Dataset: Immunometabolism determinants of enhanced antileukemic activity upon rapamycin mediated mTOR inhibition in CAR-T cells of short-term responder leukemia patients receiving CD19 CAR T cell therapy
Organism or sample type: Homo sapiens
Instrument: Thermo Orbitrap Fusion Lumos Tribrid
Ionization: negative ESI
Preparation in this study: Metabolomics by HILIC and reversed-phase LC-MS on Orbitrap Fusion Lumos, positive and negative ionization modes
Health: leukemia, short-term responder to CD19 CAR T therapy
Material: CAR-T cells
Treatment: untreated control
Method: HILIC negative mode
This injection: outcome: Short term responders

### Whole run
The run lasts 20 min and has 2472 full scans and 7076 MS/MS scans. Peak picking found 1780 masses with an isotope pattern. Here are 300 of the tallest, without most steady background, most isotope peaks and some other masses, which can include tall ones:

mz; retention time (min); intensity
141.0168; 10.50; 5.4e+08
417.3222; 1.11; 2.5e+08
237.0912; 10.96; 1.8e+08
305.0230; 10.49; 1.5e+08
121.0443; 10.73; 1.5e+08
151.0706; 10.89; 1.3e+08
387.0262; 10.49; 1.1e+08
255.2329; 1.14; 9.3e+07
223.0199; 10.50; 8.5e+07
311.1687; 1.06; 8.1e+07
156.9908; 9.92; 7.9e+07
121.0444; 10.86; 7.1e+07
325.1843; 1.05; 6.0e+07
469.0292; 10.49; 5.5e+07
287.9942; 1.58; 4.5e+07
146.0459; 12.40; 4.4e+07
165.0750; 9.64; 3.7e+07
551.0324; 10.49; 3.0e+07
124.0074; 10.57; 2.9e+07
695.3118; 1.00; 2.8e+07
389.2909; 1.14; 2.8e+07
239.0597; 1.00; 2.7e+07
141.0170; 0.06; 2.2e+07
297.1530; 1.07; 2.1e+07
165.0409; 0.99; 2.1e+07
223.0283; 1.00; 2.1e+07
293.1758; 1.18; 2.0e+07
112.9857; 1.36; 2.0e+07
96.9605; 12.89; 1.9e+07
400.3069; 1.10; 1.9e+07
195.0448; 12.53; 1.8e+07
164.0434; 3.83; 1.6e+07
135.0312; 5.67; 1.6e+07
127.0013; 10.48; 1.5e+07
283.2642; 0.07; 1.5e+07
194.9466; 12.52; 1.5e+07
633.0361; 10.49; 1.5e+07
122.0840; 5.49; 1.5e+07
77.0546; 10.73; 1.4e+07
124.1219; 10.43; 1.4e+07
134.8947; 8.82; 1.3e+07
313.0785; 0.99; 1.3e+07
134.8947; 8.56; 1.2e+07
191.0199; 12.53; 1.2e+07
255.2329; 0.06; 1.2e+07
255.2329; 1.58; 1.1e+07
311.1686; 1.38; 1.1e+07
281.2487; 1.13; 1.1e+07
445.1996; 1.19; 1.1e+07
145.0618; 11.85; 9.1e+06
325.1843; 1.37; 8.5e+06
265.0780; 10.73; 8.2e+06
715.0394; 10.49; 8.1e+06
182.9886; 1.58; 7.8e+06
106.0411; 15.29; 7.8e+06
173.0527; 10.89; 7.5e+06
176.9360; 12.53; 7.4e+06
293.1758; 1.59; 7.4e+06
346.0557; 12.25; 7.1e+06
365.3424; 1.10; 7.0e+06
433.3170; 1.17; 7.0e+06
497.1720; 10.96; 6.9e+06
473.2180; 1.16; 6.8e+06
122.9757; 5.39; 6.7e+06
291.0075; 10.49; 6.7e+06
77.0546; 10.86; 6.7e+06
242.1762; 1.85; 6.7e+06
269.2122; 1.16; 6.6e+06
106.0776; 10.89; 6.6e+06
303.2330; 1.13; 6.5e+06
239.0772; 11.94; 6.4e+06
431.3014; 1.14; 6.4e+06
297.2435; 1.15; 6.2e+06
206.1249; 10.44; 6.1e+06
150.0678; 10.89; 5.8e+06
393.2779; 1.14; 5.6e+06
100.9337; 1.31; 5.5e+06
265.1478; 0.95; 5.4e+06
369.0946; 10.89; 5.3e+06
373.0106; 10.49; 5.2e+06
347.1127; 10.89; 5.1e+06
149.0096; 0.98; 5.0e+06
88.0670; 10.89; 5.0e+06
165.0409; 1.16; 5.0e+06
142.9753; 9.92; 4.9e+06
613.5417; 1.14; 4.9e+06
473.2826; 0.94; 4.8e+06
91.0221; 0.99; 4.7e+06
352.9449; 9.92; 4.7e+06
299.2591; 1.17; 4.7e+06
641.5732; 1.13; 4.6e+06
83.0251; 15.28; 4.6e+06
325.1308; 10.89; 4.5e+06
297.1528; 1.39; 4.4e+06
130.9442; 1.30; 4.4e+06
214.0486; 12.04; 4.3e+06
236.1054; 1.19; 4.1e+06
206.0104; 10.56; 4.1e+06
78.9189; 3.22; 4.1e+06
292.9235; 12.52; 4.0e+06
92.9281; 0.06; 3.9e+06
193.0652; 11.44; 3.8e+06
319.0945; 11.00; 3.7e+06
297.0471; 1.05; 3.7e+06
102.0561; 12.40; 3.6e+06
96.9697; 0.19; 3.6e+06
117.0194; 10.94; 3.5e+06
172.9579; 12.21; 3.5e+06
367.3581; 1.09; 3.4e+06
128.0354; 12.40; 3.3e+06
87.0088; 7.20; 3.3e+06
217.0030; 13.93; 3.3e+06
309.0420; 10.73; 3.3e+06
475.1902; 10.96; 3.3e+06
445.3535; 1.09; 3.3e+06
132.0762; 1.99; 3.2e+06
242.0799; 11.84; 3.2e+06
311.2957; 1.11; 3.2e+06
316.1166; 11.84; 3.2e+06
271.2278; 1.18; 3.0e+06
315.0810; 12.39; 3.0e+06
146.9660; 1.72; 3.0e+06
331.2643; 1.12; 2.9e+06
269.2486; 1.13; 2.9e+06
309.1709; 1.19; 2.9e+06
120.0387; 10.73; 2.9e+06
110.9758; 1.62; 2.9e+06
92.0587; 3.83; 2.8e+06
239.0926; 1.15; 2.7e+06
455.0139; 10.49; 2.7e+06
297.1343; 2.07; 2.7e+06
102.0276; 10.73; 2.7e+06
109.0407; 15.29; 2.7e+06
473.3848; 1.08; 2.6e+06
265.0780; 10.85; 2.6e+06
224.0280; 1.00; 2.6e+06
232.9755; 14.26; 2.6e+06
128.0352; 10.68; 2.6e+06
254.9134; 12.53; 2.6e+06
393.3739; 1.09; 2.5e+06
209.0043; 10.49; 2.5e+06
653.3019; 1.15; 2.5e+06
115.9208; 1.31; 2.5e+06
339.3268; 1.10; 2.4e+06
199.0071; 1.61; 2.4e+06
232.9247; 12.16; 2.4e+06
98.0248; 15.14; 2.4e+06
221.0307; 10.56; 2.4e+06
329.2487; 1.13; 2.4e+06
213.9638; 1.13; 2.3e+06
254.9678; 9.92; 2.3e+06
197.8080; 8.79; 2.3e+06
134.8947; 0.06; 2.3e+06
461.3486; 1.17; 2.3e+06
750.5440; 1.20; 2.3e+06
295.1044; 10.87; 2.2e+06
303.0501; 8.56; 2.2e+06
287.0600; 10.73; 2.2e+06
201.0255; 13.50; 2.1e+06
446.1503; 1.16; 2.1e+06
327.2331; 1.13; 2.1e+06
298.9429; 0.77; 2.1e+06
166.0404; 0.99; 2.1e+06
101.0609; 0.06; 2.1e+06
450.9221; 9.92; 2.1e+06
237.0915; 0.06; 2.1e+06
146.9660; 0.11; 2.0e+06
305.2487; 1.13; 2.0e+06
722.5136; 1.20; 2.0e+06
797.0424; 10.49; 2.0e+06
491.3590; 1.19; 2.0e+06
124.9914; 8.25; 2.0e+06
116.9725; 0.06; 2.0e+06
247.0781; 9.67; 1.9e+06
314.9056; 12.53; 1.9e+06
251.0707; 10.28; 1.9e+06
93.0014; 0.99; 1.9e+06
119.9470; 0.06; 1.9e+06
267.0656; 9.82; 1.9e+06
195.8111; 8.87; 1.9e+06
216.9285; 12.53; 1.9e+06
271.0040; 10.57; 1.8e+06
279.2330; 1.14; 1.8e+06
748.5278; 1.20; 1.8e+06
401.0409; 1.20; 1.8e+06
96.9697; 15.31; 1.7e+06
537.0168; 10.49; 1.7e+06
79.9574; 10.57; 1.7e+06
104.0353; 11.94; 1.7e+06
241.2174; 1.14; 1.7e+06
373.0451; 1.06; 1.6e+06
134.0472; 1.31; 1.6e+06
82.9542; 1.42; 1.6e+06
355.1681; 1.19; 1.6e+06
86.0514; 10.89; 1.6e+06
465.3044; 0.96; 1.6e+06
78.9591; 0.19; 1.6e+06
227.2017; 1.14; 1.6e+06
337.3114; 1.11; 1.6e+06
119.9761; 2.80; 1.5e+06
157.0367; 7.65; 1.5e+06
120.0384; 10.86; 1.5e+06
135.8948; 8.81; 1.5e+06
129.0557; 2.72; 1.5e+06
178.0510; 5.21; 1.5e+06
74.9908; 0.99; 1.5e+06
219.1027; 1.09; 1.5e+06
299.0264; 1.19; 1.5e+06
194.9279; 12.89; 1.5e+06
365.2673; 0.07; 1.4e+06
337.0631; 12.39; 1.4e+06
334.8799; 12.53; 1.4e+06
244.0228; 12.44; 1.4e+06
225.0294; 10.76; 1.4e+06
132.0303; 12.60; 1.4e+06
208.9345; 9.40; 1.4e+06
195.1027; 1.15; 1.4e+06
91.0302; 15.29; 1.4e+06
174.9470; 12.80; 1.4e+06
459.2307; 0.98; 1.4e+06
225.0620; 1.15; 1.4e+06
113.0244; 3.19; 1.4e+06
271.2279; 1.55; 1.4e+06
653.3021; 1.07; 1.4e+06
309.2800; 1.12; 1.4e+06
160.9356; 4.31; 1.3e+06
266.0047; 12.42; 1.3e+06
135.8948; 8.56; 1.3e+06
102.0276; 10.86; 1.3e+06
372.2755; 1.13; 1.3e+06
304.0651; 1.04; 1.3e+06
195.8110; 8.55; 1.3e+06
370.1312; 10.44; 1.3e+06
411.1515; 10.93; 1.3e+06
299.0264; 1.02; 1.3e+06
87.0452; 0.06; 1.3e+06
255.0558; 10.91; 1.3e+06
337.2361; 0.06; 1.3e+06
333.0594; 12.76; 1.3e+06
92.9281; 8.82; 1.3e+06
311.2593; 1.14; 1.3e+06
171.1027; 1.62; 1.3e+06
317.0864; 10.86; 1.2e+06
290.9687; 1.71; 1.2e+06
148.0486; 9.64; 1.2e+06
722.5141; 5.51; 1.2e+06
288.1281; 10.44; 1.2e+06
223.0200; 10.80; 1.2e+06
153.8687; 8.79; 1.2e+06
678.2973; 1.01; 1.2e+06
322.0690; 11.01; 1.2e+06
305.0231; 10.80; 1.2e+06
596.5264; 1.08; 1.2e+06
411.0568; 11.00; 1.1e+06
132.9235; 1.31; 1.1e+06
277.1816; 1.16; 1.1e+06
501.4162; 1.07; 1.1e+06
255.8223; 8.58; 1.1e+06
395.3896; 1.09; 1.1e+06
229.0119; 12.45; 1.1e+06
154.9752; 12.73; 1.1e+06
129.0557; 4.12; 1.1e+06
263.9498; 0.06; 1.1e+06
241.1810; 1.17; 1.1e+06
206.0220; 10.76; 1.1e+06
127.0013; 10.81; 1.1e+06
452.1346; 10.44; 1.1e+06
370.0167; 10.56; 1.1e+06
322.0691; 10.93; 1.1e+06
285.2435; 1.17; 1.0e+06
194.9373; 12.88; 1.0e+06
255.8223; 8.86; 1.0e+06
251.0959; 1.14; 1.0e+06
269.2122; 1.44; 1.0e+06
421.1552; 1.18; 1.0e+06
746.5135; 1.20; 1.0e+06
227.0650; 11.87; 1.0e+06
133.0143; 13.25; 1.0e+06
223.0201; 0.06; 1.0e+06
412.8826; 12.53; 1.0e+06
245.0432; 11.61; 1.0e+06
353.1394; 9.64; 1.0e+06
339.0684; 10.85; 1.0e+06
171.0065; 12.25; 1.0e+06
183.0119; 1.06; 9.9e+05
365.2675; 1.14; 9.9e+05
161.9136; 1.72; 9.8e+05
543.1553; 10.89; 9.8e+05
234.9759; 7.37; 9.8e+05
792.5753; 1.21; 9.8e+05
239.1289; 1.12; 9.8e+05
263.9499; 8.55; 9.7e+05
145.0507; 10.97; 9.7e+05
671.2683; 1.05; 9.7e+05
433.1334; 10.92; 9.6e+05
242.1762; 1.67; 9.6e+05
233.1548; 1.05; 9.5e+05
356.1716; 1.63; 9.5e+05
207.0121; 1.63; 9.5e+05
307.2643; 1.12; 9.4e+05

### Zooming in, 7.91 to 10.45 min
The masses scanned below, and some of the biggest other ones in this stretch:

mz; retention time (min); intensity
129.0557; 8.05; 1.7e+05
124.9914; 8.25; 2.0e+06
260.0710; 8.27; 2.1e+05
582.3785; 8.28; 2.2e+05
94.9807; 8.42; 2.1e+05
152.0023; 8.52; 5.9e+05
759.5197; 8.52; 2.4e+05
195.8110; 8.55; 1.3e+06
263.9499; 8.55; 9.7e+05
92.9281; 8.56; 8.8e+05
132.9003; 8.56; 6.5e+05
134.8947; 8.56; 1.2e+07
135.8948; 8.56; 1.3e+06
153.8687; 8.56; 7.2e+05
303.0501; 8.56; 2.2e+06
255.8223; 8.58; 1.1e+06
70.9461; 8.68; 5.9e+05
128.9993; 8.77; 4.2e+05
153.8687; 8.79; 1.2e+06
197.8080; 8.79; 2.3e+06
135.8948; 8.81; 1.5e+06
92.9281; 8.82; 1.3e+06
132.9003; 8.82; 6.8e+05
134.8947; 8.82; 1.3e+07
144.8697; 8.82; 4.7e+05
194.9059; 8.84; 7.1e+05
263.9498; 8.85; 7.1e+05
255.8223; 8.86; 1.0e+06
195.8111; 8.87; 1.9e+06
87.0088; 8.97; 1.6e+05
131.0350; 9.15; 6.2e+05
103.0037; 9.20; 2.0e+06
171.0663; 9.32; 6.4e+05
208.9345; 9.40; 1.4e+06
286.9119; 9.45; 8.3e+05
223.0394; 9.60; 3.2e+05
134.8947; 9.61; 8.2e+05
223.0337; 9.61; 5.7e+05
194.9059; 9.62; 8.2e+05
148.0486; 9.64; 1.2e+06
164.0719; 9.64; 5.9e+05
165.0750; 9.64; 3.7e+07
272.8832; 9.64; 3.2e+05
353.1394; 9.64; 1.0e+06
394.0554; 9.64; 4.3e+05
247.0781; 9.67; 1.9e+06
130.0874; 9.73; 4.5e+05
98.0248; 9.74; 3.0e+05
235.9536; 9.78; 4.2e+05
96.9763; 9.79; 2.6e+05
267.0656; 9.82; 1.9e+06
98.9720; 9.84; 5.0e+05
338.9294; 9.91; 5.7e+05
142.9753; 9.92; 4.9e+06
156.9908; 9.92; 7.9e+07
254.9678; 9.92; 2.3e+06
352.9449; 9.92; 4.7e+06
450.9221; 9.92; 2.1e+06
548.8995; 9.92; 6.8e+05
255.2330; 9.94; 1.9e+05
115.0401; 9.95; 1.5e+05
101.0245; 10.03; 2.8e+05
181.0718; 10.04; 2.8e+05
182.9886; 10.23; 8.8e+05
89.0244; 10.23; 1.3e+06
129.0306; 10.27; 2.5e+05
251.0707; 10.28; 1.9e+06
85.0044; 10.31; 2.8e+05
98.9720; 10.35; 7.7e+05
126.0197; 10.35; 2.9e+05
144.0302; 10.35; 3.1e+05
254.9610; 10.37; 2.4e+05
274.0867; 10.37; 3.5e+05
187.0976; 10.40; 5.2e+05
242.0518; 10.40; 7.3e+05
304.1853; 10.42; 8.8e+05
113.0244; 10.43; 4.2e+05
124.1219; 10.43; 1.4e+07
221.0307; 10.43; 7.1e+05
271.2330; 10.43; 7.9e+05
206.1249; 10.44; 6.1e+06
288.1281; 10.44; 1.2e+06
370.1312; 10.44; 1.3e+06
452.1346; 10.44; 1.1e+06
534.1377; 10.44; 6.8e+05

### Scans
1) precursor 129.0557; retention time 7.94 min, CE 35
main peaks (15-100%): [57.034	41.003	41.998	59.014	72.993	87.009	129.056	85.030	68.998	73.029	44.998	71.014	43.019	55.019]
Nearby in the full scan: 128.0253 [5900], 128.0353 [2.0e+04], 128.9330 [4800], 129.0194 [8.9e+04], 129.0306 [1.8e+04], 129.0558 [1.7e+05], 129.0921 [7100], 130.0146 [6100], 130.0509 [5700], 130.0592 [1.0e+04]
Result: Tentative composition C6H9O3-. The call may need more than this one scan.
Peak formulas, by exact mass:
129.056: C6H9O3- precursor
87.009: C3H3O3- (loss of C3H6)
85.030: C4H5O2- (loss of C2H4O)
73.029: C3H5O2- (loss of C3H4O)
72.993: C2HO3- (loss of C4H8)
71.014: C3H3O2- (loss of C3H6O)
68.998: C3HO2- (loss of C3H8O)
59.014: C2H3O2- (loss of C4H6O)
57.034: C3H5O- (loss of C3H4O2)
55.019: C3H3O- (loss of C3H6O2)
44.998: CHO2- (loss of C5H8O)
43.019: C2H3O- (loss of C4H6O2)
41.003: C2HO- (loss of C4H8O2)

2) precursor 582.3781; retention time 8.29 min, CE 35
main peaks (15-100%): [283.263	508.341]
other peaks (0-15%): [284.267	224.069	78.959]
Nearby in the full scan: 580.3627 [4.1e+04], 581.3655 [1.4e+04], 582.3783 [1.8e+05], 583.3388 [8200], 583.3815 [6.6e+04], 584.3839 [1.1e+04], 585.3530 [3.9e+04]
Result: [M+CH3COO]- of LPC 18:0, C26H54NO7P; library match, given at the level the spectrum supports. The spectrum gives chain length, not branching or attachment site. Belongs to lysophosphatidylcholine.
Peak formulas, by exact mass:
508.341: C25H51NO7P- (loss of C3H6O2)
283.263: C18H35O2-
224.069: C7H15NO5P-
78.959: O3P-

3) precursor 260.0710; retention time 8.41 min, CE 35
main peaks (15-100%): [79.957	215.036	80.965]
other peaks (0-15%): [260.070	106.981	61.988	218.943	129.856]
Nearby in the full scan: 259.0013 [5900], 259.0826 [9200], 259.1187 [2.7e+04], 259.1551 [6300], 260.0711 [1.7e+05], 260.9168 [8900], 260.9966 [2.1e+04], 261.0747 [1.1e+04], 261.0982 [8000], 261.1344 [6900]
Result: Likely formula C9H15N3O4S ([M-H]-, ion C9H14N3O4S-).
Peak formulas, by exact mass:
260.070: C9H14N3O4S- precursor
215.036: C7H9N3O3S-•
106.981: C2H3O3S-
80.965: HO3S-

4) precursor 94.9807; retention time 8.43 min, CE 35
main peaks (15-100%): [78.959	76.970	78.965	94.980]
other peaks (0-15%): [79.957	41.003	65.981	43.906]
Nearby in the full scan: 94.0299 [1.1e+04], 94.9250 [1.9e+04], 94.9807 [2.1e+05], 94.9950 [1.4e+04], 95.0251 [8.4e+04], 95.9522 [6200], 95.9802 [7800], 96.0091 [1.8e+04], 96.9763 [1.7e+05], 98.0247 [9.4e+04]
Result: Tentative composition CH3O3S-. May be an in-source fragment. Some main peaks are unassigned, so the spectrum may be mixed.

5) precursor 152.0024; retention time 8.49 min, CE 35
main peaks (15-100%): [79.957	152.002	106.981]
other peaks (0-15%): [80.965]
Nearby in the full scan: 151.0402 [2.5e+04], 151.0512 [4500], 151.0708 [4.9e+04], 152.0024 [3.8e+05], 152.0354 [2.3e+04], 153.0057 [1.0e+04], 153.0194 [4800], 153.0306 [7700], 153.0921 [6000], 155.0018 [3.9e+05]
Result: Likely formula C3H7NO4S ([M-H]-, ion C3H6NO4S-). Class: Organic sulfonic acids and derivatives.
Candidates for C3H7NO4S [M-H]-, with the chance of each:
2-formamidoethanesulfonic acid, O=CNCCS(=O)(=O)O (in silico), p=0.19
something else, p=0.81
Peak formulas, by exact mass:
152.002: C3H6NO4S- precursor
106.981: C2H3O3S- (loss of CH3NO)
80.965: HO3S- (loss of C3H5NO)

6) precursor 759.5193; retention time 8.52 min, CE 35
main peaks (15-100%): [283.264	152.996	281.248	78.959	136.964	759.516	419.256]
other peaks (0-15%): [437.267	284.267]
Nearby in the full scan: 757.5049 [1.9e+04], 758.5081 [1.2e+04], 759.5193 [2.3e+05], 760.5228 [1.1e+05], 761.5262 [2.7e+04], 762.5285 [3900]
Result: Likely formula C41H77O10P ([M-H]-, ion C41H76O10P-). Class: Glycerophospholipids.
Peak formulas, by exact mass:
759.516: C41H76O10P- precursor
437.267: C21H42O7P-
419.256: C21H40O6P-
283.264: C18H35O2-
281.248: C18H33O2-
152.996: C3H6O5P-
136.964: C2H2O5P-
78.959: O3P-

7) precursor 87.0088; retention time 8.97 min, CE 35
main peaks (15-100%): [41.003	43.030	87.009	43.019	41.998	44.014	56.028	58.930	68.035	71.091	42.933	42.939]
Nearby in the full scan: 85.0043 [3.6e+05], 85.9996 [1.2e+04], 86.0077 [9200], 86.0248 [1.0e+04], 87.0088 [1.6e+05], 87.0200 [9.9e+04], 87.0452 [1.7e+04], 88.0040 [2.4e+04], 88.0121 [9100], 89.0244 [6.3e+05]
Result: The ion is C3H3O3-. Some main peaks are unassigned, so the spectrum may be mixed.

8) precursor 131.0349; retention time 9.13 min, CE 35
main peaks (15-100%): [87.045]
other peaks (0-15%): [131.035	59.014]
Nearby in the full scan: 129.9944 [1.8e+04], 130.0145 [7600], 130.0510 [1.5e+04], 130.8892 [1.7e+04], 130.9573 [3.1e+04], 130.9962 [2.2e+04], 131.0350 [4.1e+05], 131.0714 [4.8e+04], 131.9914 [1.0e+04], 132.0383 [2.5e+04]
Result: The ion is C5H7O4-.
Peak formulas, by exact mass:
131.035: C5H7O4- precursor
87.045: C4H7O2- (loss of CO2)
59.014: C2H3O2- (loss of C3H4O2)

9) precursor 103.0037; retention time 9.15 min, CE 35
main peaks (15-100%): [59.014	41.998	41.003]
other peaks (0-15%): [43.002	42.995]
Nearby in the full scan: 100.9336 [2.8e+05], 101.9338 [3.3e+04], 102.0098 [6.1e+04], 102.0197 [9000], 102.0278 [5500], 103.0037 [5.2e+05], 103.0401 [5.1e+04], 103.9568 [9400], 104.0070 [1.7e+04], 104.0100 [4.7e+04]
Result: Likely formula C3H4O4 ([M-H]-, ion C3H3O4-).
Candidates for C3H4O4 [M-H]-, with the chance of each:
Hydroxypyruvate, O=C(O)C(=O)CO, p=0.29
something else, p=0.71
Peak formulas, by exact mass:
59.014: C2H3O2- (loss of CO2)
41.003: C2HO- (loss of CH2O3)

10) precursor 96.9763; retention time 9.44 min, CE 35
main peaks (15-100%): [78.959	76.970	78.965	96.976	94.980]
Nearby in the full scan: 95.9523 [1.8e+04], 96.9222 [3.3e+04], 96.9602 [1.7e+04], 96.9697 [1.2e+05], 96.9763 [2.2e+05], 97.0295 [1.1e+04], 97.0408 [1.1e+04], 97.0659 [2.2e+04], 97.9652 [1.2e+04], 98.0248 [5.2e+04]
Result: Likely inorganic or metal-containing ion. The spectrum may be mixed.

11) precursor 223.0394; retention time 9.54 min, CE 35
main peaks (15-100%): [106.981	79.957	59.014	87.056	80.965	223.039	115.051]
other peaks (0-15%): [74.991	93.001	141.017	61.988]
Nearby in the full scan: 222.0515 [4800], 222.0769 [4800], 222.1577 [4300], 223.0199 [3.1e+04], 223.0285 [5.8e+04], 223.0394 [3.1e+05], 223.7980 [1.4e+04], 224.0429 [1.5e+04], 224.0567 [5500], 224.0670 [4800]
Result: Likely formula C6H12N2O5S ([M-H]-, ion C6H11N2O5S-). Class: Carboxylic acids and derivatives.
Candidates for C6H12N2O5S [M-H]-, with the chance of each:
CC(NC=O)C(=O)NCCS(=O)(=O)O (in silico), p=0.13
something else, p=0.87
Peak formulas, by exact mass:
223.039: C6H11N2O5S- precursor
115.051: C4H7N2O2-
106.981: C2H3O3S-
93.001: C2H5O2S-
87.056: C3H7N2O-
80.965: HO3S-
74.991: C2H3OS-
59.014: C2H3O2-

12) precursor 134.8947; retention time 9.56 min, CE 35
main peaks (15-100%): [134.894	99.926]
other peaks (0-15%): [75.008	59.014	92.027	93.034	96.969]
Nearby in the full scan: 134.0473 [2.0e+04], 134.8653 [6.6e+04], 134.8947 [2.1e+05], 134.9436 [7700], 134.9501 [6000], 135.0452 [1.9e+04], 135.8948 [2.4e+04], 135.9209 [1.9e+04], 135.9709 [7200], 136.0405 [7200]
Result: Formula: undetermined. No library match.

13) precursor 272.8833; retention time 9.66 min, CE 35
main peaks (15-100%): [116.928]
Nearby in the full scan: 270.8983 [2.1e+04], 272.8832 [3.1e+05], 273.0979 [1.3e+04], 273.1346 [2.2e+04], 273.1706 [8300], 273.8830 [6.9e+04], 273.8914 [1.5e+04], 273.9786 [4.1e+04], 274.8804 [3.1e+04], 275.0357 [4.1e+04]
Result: Likely inorganic or metal-containing ion. A better scan would help confirm this.

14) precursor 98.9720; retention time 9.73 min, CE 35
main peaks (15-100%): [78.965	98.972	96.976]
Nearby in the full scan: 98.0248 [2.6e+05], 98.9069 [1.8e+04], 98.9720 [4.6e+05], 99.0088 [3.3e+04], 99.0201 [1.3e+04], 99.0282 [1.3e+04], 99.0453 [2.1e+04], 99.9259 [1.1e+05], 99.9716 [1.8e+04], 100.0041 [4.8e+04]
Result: Likely inorganic or metal-containing ion.

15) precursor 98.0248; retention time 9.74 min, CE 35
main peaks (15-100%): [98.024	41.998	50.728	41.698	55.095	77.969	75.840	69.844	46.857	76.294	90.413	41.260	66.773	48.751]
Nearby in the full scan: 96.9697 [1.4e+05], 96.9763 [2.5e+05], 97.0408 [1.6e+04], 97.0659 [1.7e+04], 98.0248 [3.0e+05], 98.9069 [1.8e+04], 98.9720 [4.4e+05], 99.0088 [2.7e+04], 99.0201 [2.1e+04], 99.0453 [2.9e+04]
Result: The ion is C4H4NO2-. A better scan would help confirm this. Some main peaks are unassigned, so the spectrum may be mixed.

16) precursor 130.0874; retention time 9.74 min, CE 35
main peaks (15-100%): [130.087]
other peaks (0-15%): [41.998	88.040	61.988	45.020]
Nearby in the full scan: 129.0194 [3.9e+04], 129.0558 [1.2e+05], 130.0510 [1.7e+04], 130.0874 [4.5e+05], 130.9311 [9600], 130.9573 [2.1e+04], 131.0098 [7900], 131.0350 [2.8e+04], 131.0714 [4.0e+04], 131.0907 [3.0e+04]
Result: The ion is C6H12NO2-.
Peak formulas, by exact mass:
130.087: C6H12NO2- precursor
88.040: C3H6NO2- (loss of C3H6)
41.998: CNO- (loss of C5H12O)

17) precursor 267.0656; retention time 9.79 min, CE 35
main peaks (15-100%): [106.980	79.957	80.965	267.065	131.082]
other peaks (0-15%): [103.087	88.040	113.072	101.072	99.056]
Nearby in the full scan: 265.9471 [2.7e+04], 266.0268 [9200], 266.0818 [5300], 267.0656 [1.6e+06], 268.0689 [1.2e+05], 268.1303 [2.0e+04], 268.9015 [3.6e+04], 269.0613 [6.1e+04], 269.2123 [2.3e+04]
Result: Likely formula C8H16N2O6S ([M-H]-, ion C8H15N2O6S-).
Candidates for C8H16N2O6S [M-H]-, with the chance of each:
O=CN(CCO)CCN(C=O)CCS(=O)(=O)O, p=0.48
something else, p=0.52
Peak formulas, by exact mass:
267.065: C8H15N2O6S- precursor
131.082: C5H11N2O2-
113.072: C5H9N2O-
106.980: C2H3O3S-
103.087: C4H11N2O-
101.072: C4H9N2O-
99.056: C4H7N2O-
88.040: C3H6NO2-
80.965: HO3S-

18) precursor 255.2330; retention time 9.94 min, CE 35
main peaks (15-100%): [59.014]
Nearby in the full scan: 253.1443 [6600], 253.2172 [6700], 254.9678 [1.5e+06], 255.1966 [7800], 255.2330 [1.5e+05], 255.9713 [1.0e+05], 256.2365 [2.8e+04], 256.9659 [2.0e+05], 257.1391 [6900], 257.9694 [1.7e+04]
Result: Likely formula C16H32O2 ([M-H]-, ion C16H31O2-).
Peak formulas, by exact mass:
59.014: C2H3O2-

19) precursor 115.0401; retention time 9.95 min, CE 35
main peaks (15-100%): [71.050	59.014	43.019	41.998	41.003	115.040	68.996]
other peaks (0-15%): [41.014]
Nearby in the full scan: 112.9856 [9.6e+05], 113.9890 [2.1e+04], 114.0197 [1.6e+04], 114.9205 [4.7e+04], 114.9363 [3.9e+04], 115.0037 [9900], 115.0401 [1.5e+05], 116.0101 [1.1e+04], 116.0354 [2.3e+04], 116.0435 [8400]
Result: The ion is C5H7O3-.
Peak formulas, by exact mass:
115.040: C5H7O3- precursor
71.050: C4H7O- (loss of CO2)
59.014: C2H3O2- (loss of C3H4O)
43.019: C2H3O- (loss of C3H4O2)
41.003: C2HO- (loss of C3H6O2)

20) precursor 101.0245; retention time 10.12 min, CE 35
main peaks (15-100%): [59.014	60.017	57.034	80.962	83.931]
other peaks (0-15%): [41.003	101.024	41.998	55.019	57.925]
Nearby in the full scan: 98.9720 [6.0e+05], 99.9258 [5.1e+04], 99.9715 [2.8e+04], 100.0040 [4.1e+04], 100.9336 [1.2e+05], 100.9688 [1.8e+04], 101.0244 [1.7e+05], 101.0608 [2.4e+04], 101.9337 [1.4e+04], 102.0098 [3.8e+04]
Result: The ion is C4H5O3-. May be an in-source fragment.
Peak formulas, by exact mass:
101.024: C4H5O3- precursor
59.014: C2H3O2- (loss of C2H2O)
57.034: C3H5O- (loss of CO2)
55.019: C3H3O- (loss of CH2O2)
41.003: C2HO- (loss of C2H4O2)

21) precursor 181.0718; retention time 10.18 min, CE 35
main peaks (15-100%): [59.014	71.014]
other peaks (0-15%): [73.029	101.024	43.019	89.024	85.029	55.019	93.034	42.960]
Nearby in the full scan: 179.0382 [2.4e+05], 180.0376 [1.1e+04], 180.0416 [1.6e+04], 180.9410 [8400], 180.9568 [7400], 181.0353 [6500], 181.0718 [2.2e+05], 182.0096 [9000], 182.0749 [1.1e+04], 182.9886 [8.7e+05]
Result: [M-H]- of C6H14O6. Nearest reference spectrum Mannitol, OCC(O)C(O)C(O)C(O)CO; the fit is partial, so an isomer is as likely. Stereochemistry is not determined. Belongs to Organic oxygen compounds / Organooxygen compounds.
Peak formulas, by exact mass:
101.024: C4H5O3-
89.024: C3H5O3- (loss of C3H8O3)
85.029: C4H5O2-
73.029: C3H5O2-
71.014: C3H3O2-
59.014: C2H3O2-
55.019: C3H3O-
43.019: C2H3O-

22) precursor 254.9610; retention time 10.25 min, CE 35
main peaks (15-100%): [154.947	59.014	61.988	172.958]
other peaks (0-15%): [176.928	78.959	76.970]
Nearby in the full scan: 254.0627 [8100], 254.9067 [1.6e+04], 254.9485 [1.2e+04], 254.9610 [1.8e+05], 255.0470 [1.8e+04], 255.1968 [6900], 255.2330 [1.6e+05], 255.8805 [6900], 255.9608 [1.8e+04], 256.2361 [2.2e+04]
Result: Likely inorganic or metal-containing ion. The spectrum may be mixed.

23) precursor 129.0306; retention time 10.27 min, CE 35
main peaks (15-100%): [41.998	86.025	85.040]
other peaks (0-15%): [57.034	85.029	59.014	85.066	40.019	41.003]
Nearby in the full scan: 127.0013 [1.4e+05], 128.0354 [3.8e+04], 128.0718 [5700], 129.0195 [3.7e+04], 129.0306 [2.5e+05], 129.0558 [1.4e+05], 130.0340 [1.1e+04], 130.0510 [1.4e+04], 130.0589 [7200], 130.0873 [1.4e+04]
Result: The ion is C4H5N2O3-. Class: Carboxylic acids and derivatives.
Peak formulas, by exact mass:
86.025: C3H4NO2- (loss of HNCO)
85.040: C3H5N2O- (loss of CO2)
59.014: C2H3O2- (loss of C2H2N2O)
57.034: C3H5O- (loss of CN2O2)
41.998: CNO- (loss of C3H5NO2)
41.003: C2HO- (loss of C2H4N2O2)
40.019: C2H2N- (loss of C2H3NO3)

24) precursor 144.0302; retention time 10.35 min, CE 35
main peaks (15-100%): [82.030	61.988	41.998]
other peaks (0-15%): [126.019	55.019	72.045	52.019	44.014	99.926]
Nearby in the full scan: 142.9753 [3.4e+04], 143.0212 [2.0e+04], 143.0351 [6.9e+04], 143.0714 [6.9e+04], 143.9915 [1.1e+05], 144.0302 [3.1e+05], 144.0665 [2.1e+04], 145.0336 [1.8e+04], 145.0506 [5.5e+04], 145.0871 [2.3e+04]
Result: The ion is C5H6NO4-.
Peak formulas, by exact mass:
126.019: C5H4NO3- (loss of H2O)
82.030: C4H4NO- (loss of CH2O3)
72.045: C3H6NO- (loss of C2O3)
55.019: C3H3O- (loss of C2H3NO3)
52.019: C3H2N- (loss of C2H4O4)
44.014: CH2NO-
41.998: CNO-

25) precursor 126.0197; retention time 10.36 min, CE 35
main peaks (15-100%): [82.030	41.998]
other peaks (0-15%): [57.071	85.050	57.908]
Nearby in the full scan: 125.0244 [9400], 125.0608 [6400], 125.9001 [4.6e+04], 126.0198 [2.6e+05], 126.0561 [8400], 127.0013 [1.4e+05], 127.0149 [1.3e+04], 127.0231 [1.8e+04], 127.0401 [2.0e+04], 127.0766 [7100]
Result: Likely formula C5H5NO3 ([M-H]-, ion C5H4NO3-).
Candidates for C5H5NO3 [M-H]-, with the chance of each:
2H-1,4-oxazine-5-carboxylic acid, O=C(O)C1=COCC=N1, p=0.14
4-hydroxy-1H-pyrrole-3-carboxylic acid, O=C(O)c1c[nH]cc1O, p=0.04
5-methyl-1,2-oxazole-4-carboxylic acid, Cc1oncc1C(=O)O, p=0.03
something else, p=0.79
Peak formulas, by exact mass:
82.030: C4H4NO- (loss of CO2)
41.998: CNO- (loss of C4H4O2)

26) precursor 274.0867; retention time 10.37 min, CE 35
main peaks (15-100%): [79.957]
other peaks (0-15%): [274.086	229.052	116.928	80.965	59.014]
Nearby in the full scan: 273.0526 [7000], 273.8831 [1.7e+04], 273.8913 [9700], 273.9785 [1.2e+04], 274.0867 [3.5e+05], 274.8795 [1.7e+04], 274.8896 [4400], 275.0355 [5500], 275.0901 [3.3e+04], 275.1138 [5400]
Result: Likely formula C10H17N3O4S ([M-H]-, ion C10H16N3O4S-).
Candidates for C10H17N3O4S [M-H]-, with the chance of each:
Nc1ccc(N(CCO)CCS(=O)(=O)O)cc1N (in silico), p=0.19
something else, p=0.81
Peak formulas, by exact mass:
274.086: C10H16N3O4S- precursor
80.965: HO3S-
59.014: C2H3O2-

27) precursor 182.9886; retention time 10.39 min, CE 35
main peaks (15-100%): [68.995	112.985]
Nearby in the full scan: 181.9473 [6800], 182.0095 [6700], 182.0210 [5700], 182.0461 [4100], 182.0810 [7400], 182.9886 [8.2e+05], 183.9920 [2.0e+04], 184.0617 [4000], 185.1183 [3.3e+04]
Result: The ion is C3HF6O2-.
Peak formulas, by exact mass:
112.985: C2F3O2- (loss of CHF3)
68.995: CF3-

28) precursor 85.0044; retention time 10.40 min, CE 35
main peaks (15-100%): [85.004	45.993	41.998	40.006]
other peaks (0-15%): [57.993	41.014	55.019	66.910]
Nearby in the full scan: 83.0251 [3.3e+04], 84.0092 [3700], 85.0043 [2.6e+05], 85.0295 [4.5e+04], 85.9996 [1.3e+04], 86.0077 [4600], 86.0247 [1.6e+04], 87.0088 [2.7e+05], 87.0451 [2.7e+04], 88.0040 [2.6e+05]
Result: The ion is C2HN2O2-.
Peak formulas, by exact mass:
85.004: C2HN2O2- precursor
57.993: CNO2- (loss of HCN)
41.998: CNO- (loss of HNCO)

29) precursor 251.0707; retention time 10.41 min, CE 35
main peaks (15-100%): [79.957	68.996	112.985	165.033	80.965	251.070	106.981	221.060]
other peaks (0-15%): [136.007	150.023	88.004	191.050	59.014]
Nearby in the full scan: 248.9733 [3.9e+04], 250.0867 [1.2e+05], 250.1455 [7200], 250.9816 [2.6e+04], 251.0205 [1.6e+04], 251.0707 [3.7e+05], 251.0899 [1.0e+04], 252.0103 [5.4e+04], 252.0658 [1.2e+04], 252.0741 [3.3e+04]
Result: Likely formula C8H16N2O5S ([M-H]-, ion C8H15N2O5S-).
Peak formulas, by exact mass:
251.070: C8H15N2O5S- precursor
221.060: C7H13N2O4S- (loss of CH2O)
191.050: C6H11N2O3S- (loss of C2H4O2)
165.033: C4H9N2O3S- (loss of C4H6O2)
150.023: C4H8NO3S-
136.007: C3H6NO3S-
106.981: C2H3O3S-
88.004: C2H2NO3-
80.965: HO3S-
59.014: C2H3O2-

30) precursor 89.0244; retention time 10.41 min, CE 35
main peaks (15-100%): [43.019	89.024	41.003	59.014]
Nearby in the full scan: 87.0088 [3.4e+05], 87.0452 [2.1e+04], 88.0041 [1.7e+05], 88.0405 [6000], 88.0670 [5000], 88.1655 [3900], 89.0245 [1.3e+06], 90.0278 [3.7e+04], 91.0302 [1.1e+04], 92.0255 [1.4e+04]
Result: The ion is C3H5O3-.
Peak formulas, by exact mass:
89.024: C3H5O3- precursor
59.014: C2H3O2- (loss of CH2O)
43.019: C2H3O- (loss of CH2O2)
41.003: C2HO- (loss of CH4O2)

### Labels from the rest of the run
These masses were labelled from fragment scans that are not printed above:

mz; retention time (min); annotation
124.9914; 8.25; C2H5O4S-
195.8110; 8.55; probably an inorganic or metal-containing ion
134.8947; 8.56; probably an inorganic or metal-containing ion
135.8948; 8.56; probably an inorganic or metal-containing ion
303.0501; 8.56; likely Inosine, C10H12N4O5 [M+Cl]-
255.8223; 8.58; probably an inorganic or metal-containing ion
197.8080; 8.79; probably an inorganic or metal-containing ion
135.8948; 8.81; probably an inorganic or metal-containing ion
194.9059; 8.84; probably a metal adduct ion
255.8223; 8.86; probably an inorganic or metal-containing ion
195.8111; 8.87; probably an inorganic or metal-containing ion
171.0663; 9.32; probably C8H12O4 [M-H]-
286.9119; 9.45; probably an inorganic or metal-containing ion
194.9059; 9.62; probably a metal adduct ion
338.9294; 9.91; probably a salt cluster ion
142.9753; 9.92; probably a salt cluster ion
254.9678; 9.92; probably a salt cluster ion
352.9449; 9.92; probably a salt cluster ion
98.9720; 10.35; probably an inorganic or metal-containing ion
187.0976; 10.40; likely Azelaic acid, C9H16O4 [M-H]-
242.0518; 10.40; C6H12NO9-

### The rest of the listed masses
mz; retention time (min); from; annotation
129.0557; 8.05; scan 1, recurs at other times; tentatively C6H9O3- (perhaps background, or a peak's tail)
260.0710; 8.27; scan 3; probably C9H15N3O4S [M-H]-
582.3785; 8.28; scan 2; putatively LPC 18:0, C26H54NO7P [M+CH3COO]-
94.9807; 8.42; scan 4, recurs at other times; tentatively CH3O3S- (the spectrum may be mixed) (perhaps background, or a peak's tail)
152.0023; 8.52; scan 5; probably C3H7NO4S [M-H]-
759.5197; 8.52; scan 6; probably C41H77O10P [M-H]-
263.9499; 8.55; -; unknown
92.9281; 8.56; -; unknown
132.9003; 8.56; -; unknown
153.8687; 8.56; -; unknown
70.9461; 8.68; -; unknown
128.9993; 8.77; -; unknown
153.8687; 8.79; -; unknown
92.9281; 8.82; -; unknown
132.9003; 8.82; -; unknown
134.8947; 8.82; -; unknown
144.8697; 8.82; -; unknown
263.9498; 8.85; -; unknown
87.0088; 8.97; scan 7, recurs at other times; probably C3H3O3- (the spectrum may be mixed) (perhaps background, or a peak's tail)
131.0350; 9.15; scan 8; C5H7O4-
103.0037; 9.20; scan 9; probably C3H4O4 [M-H]-
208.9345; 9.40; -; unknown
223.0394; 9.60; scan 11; probably C6H12N2O5S [M-H]-
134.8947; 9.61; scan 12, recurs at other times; unknown (perhaps background, or a peak's tail)
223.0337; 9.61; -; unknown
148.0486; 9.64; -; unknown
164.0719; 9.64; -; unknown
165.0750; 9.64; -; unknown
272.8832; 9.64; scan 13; probably an inorganic or metal-containing ion
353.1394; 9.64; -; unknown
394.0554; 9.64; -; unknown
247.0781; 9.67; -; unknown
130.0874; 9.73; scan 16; C6H12NO2-
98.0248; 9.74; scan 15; probably C4H4NO2- (the spectrum may be mixed)
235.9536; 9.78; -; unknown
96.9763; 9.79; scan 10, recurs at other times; probably an inorganic or metal-containing ion (perhaps background, or a peak's tail)
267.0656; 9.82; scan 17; probably C8H16N2O6S [M-H]-
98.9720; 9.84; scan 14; probably an inorganic or metal-containing ion
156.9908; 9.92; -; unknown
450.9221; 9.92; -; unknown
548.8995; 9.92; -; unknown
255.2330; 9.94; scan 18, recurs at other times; probably C16H32O2 [M-H]- (perhaps background, or a peak's tail)
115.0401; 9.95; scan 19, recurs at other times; C5H7O3- (perhaps background, or a peak's tail)
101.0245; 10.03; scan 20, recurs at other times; C4H5O3- (perhaps background, or a peak's tail)
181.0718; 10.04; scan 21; tentatively Mannitol or an isomer, C6H14O6 [M-H]-
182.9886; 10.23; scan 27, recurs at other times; C3HF6O2- (perhaps background, or a peak's tail)
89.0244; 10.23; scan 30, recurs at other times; C3H5O3- (perhaps background, or a peak's tail)
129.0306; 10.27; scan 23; C4H5N2O3-
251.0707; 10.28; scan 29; probably C8H16N2O5S [M-H]-
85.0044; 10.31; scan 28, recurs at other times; C2HN2O2- (perhaps background, or a peak's tail)
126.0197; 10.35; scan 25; probably C5H5NO3 [M-H]-
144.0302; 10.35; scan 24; C5H6NO4-
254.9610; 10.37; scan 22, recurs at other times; probably an inorganic or metal-containing ion (perhaps background, or a peak's tail)
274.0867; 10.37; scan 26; probably C10H17N3O4S [M-H]-
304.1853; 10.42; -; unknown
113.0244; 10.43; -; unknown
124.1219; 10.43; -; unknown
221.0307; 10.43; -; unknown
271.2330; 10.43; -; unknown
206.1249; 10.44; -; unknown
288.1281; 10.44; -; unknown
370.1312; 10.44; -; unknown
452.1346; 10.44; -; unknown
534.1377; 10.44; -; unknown